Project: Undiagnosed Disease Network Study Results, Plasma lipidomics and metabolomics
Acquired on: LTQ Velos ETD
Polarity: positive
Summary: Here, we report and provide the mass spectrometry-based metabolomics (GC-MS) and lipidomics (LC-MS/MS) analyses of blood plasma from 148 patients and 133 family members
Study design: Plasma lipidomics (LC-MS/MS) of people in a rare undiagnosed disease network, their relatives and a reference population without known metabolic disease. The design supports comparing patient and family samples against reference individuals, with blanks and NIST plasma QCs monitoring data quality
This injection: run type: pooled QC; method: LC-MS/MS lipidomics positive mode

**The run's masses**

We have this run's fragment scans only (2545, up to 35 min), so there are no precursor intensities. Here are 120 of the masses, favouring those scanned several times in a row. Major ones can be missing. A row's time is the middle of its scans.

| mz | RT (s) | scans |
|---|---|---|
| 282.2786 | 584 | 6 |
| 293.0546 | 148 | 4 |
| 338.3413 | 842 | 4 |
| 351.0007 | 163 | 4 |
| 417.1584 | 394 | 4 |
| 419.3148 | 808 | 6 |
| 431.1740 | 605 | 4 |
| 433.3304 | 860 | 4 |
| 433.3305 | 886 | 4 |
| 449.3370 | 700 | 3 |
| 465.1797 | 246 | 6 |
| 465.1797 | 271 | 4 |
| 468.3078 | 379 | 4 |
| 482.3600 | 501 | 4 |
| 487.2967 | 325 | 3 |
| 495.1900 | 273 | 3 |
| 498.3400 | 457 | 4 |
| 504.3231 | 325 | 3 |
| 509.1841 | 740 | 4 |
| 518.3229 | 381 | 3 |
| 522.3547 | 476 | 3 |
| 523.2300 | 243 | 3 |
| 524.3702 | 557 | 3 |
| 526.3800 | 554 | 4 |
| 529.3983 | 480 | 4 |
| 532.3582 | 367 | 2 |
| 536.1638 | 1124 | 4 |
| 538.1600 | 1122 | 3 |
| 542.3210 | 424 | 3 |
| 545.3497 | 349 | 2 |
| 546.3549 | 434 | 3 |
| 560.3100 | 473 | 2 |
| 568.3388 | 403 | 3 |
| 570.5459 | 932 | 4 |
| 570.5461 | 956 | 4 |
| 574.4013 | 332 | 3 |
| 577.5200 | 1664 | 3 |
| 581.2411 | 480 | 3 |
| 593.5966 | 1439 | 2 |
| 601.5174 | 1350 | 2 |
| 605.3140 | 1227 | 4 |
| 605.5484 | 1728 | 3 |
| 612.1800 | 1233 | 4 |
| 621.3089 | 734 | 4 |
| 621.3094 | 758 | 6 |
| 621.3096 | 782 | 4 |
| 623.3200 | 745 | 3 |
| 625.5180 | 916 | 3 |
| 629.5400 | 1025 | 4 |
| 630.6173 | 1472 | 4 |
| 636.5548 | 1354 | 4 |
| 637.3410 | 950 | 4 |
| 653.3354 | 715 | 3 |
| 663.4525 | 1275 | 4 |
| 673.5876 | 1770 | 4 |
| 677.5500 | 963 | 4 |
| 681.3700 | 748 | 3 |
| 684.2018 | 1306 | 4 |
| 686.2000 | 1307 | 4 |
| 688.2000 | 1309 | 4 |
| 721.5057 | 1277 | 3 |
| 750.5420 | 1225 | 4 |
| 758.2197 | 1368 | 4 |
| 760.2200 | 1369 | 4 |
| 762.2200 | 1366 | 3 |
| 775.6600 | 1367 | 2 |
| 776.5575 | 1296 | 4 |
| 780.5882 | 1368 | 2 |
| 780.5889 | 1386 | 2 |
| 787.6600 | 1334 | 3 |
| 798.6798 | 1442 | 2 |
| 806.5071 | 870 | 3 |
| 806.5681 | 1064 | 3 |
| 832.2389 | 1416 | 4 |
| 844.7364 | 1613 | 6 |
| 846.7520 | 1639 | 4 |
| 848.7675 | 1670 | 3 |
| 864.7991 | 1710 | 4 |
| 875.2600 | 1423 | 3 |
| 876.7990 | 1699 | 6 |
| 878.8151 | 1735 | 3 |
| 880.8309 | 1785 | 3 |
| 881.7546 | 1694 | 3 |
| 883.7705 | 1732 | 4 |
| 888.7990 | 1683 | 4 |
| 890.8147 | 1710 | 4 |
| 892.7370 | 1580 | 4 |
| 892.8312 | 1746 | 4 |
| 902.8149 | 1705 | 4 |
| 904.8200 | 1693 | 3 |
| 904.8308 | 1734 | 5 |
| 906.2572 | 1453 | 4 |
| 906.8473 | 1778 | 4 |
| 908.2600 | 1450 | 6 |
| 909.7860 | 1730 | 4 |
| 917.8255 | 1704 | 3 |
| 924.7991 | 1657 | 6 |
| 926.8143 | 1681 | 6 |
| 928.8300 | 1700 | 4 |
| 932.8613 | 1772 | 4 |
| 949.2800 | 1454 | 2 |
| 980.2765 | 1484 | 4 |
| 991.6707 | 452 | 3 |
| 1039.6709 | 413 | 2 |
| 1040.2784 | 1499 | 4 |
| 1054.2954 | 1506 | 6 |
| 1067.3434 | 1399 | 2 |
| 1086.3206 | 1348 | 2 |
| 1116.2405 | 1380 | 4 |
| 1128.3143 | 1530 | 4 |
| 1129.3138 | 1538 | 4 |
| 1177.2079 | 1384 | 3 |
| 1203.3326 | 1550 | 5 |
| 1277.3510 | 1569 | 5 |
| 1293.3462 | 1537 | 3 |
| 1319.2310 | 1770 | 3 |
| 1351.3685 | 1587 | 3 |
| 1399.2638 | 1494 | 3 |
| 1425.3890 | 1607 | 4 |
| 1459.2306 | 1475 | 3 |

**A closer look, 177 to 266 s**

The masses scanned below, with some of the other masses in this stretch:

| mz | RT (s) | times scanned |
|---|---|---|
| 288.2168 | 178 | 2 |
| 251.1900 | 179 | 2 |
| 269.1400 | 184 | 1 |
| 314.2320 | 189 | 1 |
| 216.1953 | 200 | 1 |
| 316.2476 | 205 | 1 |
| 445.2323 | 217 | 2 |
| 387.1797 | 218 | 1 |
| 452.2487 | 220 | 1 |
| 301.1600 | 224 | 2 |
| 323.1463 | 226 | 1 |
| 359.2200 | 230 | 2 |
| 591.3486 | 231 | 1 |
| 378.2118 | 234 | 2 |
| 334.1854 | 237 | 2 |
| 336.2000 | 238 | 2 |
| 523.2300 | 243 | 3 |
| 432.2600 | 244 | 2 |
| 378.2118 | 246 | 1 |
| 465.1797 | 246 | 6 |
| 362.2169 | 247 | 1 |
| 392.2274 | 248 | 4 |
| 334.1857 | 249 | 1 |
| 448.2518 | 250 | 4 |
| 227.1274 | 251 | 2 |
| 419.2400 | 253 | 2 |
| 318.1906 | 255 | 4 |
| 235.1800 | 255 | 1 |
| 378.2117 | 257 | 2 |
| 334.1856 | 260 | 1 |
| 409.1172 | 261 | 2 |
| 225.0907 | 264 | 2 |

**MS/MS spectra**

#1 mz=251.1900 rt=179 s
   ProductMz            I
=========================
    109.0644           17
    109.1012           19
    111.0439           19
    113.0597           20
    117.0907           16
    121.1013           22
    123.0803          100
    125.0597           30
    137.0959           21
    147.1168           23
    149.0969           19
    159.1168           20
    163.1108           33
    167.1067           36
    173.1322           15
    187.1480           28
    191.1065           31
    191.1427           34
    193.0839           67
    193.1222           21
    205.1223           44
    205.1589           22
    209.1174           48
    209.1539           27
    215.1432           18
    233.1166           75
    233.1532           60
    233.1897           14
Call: Formula: undetermined. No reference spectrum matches.

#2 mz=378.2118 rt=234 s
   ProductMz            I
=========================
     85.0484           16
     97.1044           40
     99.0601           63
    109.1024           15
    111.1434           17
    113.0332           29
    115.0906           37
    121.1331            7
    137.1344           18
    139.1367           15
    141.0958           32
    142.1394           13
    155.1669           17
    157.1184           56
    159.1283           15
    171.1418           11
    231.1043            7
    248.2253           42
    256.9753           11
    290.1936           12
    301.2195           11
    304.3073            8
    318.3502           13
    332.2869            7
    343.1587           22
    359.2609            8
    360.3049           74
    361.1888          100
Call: Tentative composition C17H32NO8+. This scan alone may not settle the call.

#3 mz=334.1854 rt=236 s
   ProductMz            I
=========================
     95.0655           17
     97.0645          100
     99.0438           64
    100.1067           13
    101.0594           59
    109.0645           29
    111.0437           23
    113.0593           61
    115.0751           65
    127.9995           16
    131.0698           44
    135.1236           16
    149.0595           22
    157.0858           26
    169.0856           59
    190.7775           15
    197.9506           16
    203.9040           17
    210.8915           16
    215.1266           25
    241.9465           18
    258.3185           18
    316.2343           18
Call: Ion C15H28NO7+, likely [M+NH4]+ of C15H24O7; structure open. This scan alone may not settle the call. (p = 0.75).
Peaks:
- 97.0645: C6H9O+
- 99.0438: C5H7O2+
- 101.0594: C5H9O2+
- 109.0645: C7H9O+
- 111.0437: C6H7O2+
- 113.0593: C6H9O2+
- 115.0751: C6H11O2+
- 131.0698: C6H11O3+
- 149.0595: C9H9O2+
- 157.0858: C8H13O3+ loss of C7H15NO4
- 169.0856: C9H13O3+ loss of C6H15NO4
- 215.1266: C11H19O4+ loss of C4H9NO3

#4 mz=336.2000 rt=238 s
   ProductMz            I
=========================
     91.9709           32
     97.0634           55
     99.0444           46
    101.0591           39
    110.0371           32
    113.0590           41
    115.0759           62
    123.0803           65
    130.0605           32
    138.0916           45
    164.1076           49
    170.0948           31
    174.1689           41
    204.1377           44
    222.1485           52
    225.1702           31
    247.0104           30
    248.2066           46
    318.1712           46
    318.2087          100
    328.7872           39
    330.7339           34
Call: Tentative composition C15H30NO7+. This spectrum alone may not be enough to confirm it.

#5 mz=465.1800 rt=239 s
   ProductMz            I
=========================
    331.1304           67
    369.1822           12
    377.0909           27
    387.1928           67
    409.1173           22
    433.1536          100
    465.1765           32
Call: Precursor loses CH4O to 433.1536, C4H8 to 409.1173. Formula: undetermined. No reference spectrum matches.

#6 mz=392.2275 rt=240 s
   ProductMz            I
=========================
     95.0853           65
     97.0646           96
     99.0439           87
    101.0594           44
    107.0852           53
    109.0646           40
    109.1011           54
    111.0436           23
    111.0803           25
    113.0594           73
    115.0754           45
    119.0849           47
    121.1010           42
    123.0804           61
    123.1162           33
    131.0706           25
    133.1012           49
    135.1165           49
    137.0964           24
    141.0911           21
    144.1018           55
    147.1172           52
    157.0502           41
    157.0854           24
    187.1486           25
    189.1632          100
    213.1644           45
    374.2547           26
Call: Tentative composition C18H34NO8+. This scan alone may not settle the call. (p = 0.80).
Peaks:
- 95.0853: C7H11+
- 97.0646: C6H9O+
- 99.0439: C5H7O2+
- 101.0594: C5H9O2+
- 107.0852: C8H11+
- 109.0646: C7H9O+
- 109.1011: C8H13+
- 111.0436: C6H7O2+
- 111.0803: C7H11O+
- 113.0594: C6H9O2+
- 115.0754: C6H11O2+
- 119.0849: C9H11+
- 121.1010: C9H13+
- 123.0804: C8H11O+
- 123.1162: C9H15+
- 131.0706: C6H11O3+
- 133.1012: C10H13+
- 135.1165: C10H15+
- 137.0964: C9H13O+
- 141.0911: C8H13O2+
- 147.1172: C11H15+
- 157.0502: C7H9O4+
- 157.0854: C8H13O3+
- 187.1486: C14H19+
- 189.1632: C14H21+
- 213.1644: C16H21+

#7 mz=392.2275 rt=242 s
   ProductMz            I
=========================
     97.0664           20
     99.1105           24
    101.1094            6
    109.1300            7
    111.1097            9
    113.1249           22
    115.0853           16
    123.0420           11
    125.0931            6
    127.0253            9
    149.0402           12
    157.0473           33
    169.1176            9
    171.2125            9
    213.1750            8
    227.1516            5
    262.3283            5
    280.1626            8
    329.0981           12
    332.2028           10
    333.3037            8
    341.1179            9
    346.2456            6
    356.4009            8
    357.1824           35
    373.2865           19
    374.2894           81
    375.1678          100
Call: Tentative composition C18H34NO8+. This scan alone may not settle the call.

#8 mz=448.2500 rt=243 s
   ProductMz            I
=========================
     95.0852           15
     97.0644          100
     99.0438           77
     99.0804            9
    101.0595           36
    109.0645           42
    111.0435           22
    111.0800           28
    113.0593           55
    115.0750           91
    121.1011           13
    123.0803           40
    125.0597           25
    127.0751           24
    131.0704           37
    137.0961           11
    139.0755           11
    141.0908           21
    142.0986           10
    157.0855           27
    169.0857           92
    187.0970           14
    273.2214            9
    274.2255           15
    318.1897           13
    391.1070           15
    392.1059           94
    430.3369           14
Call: Fragments with one fitting formula: 141.0908 C8H13O2+, 137.0961 C9H13O+, 131.0704 C6H11O3+, 127.0751 C7H11O2+, 125.0597 C7H9O2+, 123.0803 C8H11O+, 121.1011 C9H13+, 109.0645 C7H9O+, 101.0595 C5H9O2+, 99.0804 C6H11O+, 99.0438 C5H7O2+, 95.0852 C7H11+. Formula: undetermined. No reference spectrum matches.

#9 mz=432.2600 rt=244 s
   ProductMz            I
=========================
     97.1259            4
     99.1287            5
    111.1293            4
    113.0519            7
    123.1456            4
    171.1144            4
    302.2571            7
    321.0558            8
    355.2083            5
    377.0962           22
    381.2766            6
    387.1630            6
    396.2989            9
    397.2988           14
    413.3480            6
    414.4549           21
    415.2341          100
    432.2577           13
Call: Tentative composition C21H38NO8+. This scan alone may not settle the call. (p = 0.71).
Peaks:
- 415.2341: C21H35O8+ loss of NH3
- 432.2577: precursor

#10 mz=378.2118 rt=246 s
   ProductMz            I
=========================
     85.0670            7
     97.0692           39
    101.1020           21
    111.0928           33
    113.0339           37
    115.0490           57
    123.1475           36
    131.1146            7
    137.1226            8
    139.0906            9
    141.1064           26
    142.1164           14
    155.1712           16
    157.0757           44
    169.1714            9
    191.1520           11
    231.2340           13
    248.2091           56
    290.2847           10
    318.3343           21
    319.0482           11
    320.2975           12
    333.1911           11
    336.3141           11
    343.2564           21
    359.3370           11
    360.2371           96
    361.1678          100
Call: Tentative composition C17H32NO8+. This scan alone may not settle the call. Some main peaks are unassigned, so the spectrum may be mixed.

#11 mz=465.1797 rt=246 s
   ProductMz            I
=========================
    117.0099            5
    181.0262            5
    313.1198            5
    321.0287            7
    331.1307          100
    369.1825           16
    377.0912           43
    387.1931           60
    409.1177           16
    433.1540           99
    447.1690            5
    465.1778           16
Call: Precursor loses CH4O to 433.1540, C4H8 to 409.1177. Candidate ion formulas, none certain: C20H35O8P2+, score 0.52. Top candidate: [M+H]+ of C20H34O8P2. Under C20H35O8P2+: fragments: 447.1690 C20H33O7P2+, 433.1540 C19H31O7P2+, 409.1177 C16H27O8P2+, 377.0912 C15H23O7P2+, 369.1825 C19H30O5P+, 321.0287 C11H15O7P2+, 313.1198 C15H22O5P+, 181.0262 C5H10O5P+. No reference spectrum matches.

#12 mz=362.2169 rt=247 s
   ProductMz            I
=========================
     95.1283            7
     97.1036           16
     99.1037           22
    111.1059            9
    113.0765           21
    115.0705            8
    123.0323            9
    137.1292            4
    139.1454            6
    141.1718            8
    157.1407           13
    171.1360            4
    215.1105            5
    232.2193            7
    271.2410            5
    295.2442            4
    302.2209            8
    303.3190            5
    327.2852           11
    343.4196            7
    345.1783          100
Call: Ion formula C17H32NO7+; adduct and structure open. This scan alone may not settle the call.

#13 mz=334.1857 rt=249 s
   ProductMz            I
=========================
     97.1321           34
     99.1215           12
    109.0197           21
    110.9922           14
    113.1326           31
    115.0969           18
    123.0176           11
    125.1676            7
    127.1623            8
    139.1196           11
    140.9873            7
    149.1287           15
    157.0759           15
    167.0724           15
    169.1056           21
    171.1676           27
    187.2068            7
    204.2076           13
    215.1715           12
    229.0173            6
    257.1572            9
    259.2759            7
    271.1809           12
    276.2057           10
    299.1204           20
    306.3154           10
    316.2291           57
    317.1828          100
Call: Fragments with one fitting formula: 157.0759 C10H9N2+, 149.1287 C6H17N2O2+, 115.0969 C4H11N4+, 113.1326 C8H17+. Formula: undetermined. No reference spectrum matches.

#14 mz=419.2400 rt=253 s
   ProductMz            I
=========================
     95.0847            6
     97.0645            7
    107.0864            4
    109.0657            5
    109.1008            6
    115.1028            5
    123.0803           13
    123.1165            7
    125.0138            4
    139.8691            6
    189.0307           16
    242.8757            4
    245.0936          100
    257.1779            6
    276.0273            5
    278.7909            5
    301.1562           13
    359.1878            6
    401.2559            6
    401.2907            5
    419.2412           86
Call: Fragments with one fitting formula: 123.1165 C9H15+, 123.0803 C8H11O+, 109.1008 C8H13+, 95.0847 C7H11+. Formula: undetermined. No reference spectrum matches.

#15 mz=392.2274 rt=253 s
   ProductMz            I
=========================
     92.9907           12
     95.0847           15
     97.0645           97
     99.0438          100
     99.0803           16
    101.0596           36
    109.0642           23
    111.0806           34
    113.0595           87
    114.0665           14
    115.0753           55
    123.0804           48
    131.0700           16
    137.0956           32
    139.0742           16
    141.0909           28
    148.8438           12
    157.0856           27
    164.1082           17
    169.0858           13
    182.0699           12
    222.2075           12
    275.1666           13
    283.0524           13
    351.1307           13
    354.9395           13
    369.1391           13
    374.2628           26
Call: Tentative composition C18H34NO8+. (p = 0.64).
Peaks:
- 95.0847: C7H11+
- 97.0645: C6H9O+
- 99.0438: C5H7O2+
- 99.0803: C6H11O+
- 101.0596: C5H9O2+
- 109.0642: C7H9O+
- 111.0806: C7H11O+
- 113.0595: C6H9O2+
- 115.0753: C6H11O2+
- 123.0804: C8H11O+
- 131.0700: C6H11O3+
- 137.0956: C9H13O+
- 139.0742: C8H11O2+
- 141.0909: C8H13O2+
- 157.0856: C8H13O3+
- 169.0858: C9H13O3+

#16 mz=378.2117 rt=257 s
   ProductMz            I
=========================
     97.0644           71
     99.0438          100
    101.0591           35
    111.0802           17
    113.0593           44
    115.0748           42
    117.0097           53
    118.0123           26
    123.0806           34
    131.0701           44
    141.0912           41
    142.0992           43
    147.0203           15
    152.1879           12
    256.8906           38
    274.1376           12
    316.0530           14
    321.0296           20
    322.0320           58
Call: Tentative composition C17H32NO8+. This scan alone may not settle the call. (p = 0.81).
Peaks:
- 97.0644: C6H9O+
- 99.0438: C5H7O2+
- 101.0591: C5H9O2+
- 111.0802: C7H11O+
- 113.0593: C6H9O2+
- 115.0748: C6H11O2+
- 123.0806: C8H11O+
- 131.0701: C6H11O3+
- 141.0912: C8H13O2+

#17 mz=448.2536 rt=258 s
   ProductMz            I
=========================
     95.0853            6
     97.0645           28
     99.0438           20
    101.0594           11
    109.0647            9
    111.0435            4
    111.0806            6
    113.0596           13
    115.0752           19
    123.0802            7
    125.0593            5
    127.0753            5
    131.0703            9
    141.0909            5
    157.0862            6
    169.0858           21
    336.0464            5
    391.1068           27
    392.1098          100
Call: Fragments with one fitting formula: 157.0862 C8H13O3+, 131.0703 C6H11O3+, 127.0753 C7H11O2+, 123.0802 C8H11O+, 115.0752 C6H11O2+, 113.0596 C6H9O2+, 111.0806 C7H11O+, 109.0647 C7H9O+, 95.0853 C7H11+. Formula: undetermined. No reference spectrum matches.

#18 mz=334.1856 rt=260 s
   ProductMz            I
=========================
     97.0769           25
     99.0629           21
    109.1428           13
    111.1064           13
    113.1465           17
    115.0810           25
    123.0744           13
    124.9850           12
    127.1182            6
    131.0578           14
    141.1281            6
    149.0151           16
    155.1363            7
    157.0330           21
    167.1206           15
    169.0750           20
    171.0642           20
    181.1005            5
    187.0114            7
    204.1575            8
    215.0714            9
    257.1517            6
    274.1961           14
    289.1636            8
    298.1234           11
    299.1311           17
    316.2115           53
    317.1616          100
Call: Ion formula C15H28NO7+; adduct and structure open. This scan alone may not settle the call.

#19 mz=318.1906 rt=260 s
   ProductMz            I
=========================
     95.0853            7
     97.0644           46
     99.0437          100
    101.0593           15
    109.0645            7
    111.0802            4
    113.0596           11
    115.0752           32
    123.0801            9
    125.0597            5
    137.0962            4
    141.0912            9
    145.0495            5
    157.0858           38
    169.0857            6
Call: Ion C15H28NO6+, likely [M+NH4]+ of C15H24O6; structure open. (p = 0.88).
Peaks:
- 95.0853: C7H11+
- 97.0644: C6H9O+
- 99.0437: C5H7O2+
- 101.0593: C5H9O2+
- 109.0645: C7H9O+
- 111.0802: C7H11O+
- 113.0596: C6H9O2+
- 115.0752: C6H11O2+
- 123.0801: C8H11O+ loss of C7H17NO5
- 125.0597: C7H9O2+ loss of C8H19NO4
- 137.0962: C9H13O+ loss of C6H15NO5
- 141.0912: C8H13O2+ loss of C7H15NO4
- 145.0495: C6H9O4+ loss of C9H19NO2
- 157.0858: C8H13O3+ loss of C7H15NO3
- 169.0857: C9H13O3+ loss of C6H15NO3
Candidates for C15H24O6 [M+NH4]+, with the chance of each:
- CC=COC1C(C2COC(C)(C)O2)OC2OC(C)(C)OC21, p=0.11
- other, p=0.89

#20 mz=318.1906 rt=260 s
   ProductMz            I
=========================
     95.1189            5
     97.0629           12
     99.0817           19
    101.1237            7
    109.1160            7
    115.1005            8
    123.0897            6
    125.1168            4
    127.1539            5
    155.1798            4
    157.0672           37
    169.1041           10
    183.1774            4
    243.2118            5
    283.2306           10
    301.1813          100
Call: Ion formula C15H28NO6+; adduct and structure open. This scan alone may not settle the call. Some main peaks are unassigned, so the spectrum may be mixed.

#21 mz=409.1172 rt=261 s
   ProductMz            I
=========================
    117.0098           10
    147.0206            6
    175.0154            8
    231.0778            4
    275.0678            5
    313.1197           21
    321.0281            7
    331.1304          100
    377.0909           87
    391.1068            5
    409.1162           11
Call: Reads as metal adduct ion. (p = 0.80)

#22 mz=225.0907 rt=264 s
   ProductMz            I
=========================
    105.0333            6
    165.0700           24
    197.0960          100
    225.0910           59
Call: [M+H-H2O]+ of C15H14O3; best candidate, uncertain: methyl 2-hydroxy-2,2-diphenylacetate, COC(=O)C(O)(c1ccccc1)c1ccccc1. (p = 0.69).
Peaks:
- 105.0333: C7H5O+ loss of C8H8O
- 165.0700: C13H9+ loss of C2H4O2
- 197.0960: C14H13O+ loss of CO
- 225.0910: precursor
Candidates for C15H14O3 [M+H-H2O]+, with the chance of each:
- methyl 2-hydroxy-2,2-diphenylacetate, COC(=O)C(O)(c1ccccc1)c1ccccc1, p=0.69
- other, p=0.31

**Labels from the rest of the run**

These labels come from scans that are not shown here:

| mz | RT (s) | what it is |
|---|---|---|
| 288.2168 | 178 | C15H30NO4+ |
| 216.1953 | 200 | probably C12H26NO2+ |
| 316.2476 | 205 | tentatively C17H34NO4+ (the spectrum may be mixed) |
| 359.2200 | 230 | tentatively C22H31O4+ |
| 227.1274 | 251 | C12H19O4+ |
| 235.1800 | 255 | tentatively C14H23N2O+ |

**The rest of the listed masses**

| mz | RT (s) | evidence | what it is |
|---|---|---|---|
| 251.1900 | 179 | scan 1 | no label |
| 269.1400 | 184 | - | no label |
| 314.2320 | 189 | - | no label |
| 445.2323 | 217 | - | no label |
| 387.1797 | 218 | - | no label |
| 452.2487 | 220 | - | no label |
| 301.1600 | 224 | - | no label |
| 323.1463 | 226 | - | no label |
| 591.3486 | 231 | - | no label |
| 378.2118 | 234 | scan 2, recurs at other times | tentatively C17H32NO8+ (perhaps background, or a peak's tail) |
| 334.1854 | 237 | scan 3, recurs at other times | probably C15H24O7 [M+NH4]+ (perhaps background, or a peak's tail) |
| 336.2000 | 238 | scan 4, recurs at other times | tentatively C15H30NO7+ (perhaps background, or a peak's tail) |
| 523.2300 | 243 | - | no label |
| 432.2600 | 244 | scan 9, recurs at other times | tentatively C21H38NO8+ (perhaps background, or a peak's tail) |
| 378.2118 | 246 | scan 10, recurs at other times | tentatively C17H32NO8+ (the spectrum may be mixed) (perhaps background, or a peak's tail) |
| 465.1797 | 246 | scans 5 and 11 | no label |
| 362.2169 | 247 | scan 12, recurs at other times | probably C17H32NO7+ (perhaps background, or a peak's tail) |
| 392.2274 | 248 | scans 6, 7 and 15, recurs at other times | tentatively C18H34NO8+ (perhaps background, or a peak's tail) |
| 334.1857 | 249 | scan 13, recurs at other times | no label (perhaps background, or a peak's tail) |
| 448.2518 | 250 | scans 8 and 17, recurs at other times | no label (perhaps background, or a peak's tail) |
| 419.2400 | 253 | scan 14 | no label |
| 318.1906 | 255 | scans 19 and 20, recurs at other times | probably C15H24O6 [M+NH4]+ (perhaps background, or a peak's tail) |
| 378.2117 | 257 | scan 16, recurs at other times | tentatively C17H32NO8+ (perhaps background, or a peak's tail) |
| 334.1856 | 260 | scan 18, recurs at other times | probably C15H28NO7+ (perhaps background, or a peak's tail) |
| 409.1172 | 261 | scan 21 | probably a metal adduct ion |
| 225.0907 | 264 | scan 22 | tentatively methyl 2-hydroxy-2,2-diphenylacetate, C15H14O3 [M+H-H2O]+ |